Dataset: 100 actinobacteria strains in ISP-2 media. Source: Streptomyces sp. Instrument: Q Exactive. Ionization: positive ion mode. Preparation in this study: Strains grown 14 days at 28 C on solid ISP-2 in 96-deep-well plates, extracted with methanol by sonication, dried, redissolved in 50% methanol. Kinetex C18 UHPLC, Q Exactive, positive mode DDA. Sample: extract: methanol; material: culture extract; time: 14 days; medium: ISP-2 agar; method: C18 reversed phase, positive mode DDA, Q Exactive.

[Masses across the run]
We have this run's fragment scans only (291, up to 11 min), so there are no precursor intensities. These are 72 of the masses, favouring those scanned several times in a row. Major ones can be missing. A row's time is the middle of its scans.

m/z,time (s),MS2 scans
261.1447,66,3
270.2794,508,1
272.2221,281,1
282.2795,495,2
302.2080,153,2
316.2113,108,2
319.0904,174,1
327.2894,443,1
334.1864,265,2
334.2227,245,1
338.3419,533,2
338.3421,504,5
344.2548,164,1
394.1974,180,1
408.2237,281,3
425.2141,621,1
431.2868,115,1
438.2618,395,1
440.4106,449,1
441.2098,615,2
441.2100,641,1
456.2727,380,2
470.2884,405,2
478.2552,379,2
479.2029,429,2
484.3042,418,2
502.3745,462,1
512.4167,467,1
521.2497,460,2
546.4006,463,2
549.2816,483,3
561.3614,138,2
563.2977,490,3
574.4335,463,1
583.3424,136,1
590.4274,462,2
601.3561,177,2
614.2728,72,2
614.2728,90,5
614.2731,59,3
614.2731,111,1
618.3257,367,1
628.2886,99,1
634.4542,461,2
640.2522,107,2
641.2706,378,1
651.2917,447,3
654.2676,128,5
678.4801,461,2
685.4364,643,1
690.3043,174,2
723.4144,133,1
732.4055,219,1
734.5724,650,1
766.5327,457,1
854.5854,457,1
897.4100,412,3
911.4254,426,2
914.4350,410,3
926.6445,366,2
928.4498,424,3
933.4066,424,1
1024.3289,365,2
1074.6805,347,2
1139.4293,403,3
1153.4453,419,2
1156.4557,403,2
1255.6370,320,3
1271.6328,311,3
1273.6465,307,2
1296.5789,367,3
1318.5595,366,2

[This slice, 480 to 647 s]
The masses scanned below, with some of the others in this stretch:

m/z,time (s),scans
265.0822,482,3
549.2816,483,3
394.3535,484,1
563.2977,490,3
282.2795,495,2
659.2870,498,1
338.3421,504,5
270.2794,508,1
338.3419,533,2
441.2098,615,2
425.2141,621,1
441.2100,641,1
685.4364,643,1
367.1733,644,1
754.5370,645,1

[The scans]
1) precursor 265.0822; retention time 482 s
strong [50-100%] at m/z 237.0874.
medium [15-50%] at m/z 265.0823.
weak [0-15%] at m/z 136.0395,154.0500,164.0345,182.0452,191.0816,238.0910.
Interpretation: Composition C12H13N2O5+; not identified further.
Peaks:
- 136.0395: C7H6NO2+ loss of C5H7NO3
- 164.0345: C8H6NO3+ loss of C4H7NO2
- 237.0874: C11H13N2O4+ loss of CO
- 265.0823: precursor

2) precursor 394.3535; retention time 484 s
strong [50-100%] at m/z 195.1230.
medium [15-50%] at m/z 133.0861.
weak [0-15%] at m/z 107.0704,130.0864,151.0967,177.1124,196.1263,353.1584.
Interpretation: Likely formula C21H44O5 ([M+NH4]+, ion C21H48NO5+). Likely class: Organooxygen compounds.
Peaks:
- 107.0704: C4H11O3+
- 151.0967: C6H15O4+
- 195.1230: C8H19O5+ loss of C13H29N
Possible structures for C21H44O5 [M+NH4]+ (probability):
- 2-[2-[2-(2-tridecoxyethoxy)ethoxy]ethoxy]ethanol, CCCCCCCCCCCCCOCCOCCOCCOCCO: 0.43
- 2-[2-[2-(2-tridecan-7-yloxyethoxy)ethoxy]ethoxy]ethanol, CCCCCCC(CCCCCC)OCCOCCOCCOCCO: 0.03
- CCCCCCCCCCCC(C)OCCOCCOCCOCCO (in silico): 0.03
- not listed: 0.51

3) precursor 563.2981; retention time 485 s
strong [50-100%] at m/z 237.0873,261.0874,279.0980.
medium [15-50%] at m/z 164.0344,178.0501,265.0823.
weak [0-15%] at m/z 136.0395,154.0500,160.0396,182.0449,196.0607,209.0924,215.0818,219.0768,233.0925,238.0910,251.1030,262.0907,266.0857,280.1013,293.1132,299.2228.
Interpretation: Tentatively CCCCCCCC1C(=O)OC(C)C(NC(=O)c2cccc(NC=O)c2O)C(=O)OC(C)C1OC(=O)CC(C)C or a related isomer (C29H42N2O9, [M+H]+). Likely class: Benzene and substituted derivatives.
Peaks:
- 136.0395: C7H6NO2+
- 160.0396: C9H6NO2+
- 164.0344: C8H6NO3+
- 178.0501: C9H8NO3+
- 182.0449: C8H8NO4+
- 196.0607: C9H10NO4+
- 209.0924: C10H13N2O3+
- 219.0768: C11H11N2O3+
- 233.0925: C12H13N2O3+
- 237.0873: C11H13N2O4+
- 251.1030: C12H15N2O4+
- 261.0874: C13H13N2O4+
- 265.0823: C12H13N2O5+
- 279.0980: C13H15N2O5+

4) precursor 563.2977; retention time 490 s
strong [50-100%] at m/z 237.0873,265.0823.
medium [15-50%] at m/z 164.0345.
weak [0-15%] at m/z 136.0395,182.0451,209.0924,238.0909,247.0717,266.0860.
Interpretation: Tentatively CCCCCCCC1C(=O)OC(C)C(NC(=O)c2cccc(NC=O)c2O)C(=O)OC(C)C1OC(=O)CC(C)C or a related isomer (C29H42N2O9, [M+H]+). Likely class: Benzene and substituted derivatives.
Peaks:
- 136.0395: C7H6NO2+
- 164.0345: C8H6NO3+
- 209.0924: C10H13N2O3+
- 237.0873: C11H13N2O4+
- 265.0823: C12H13N2O5+
Possible structures for C29H42N2O9 [M+H]+ (probability):
- CCCCCCCC1C(=O)OC(C)C(NC(=O)c2cccc(NC=O)c2O)C(=O)OC(C)C1OC(=O)CC(C)C: 0.19
- not listed: 0.81

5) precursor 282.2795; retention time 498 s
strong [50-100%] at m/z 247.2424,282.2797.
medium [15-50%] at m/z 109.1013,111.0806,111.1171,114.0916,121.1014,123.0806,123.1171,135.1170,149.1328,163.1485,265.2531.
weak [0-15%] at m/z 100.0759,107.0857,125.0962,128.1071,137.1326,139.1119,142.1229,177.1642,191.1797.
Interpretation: A weak lead: FA 18:1 amide, C18H35NO, [M+H]+.
Peaks:
- 100.0759: C5H10NO+ loss of C13H26
- 107.0857: C8H11+
- 109.1013: C8H13+ loss of C10H23NO
- 111.0806: C7H11O+ loss of C11H25N
- 111.1171: C8H15+ loss of C10H21NO
- 114.0916: C6H12NO+ loss of C12H24
- 121.1014: C9H13+
- 123.0806: C8H11O+
- 123.1171: C9H15+ loss of C9H21NO
- 125.0962: C8H13O+ loss of C10H23N
- 128.1071: C7H14NO+ loss of C11H22
- 135.1170: C10H15+
- 137.1326: C10H17+ loss of C8H19NO
- 139.1119: C9H15O+ loss of C9H21N
- 142.1229: C8H16NO+ loss of C10H20
- 149.1328: C11H17+
- 247.2424: C18H31+ loss of H2O + NH3
- 265.2531: C18H33O+ loss of NH3
- 282.2797: precursor

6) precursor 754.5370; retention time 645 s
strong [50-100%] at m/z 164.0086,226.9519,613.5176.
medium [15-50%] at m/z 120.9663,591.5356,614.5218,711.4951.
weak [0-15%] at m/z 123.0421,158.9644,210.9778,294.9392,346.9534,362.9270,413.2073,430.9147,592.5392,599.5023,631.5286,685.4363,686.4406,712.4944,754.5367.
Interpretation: Likely formula C40H78NO8P ([M+Na]+, ion C40H78NNaO8P+). Likely class: Glycerophospholipids.
Peaks:
- 123.0421: C5H8NaO2+
- 164.0086: C2H8NNaO4P+
- 613.5176: C38H70NaO4+ loss of C2H8NO4P
- 711.4951: C38H73NaO8P+ loss of C2H5N
- 754.5367: precursor

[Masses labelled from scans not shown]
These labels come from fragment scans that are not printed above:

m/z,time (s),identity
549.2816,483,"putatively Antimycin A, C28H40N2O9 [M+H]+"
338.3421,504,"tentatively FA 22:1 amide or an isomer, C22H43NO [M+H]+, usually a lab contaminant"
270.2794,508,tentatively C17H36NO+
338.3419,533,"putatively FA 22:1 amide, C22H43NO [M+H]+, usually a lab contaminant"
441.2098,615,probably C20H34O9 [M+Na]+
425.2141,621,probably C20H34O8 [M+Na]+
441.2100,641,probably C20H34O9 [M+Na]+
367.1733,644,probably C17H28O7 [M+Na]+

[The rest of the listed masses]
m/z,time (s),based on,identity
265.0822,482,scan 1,C12H13N2O5+
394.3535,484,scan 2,"probably C21H44O5 [M+NH4]+, in a PEG-type series, so probably a contaminant"
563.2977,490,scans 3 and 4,"tentatively CCCCCCCC1C(=O)OC(C)C(NC(=O)c2cccc(NC=O)c2O)C(=O)OC(C)C1OC(=O)CC(C)C or an isomer, C29H42N2O9 [M+H]+"
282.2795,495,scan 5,"tentatively FA 18:1 amide, C18H35NO [M+H]+, usually a lab contaminant"
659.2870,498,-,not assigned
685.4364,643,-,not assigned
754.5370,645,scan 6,probably C40H78NO8P [M+Na]+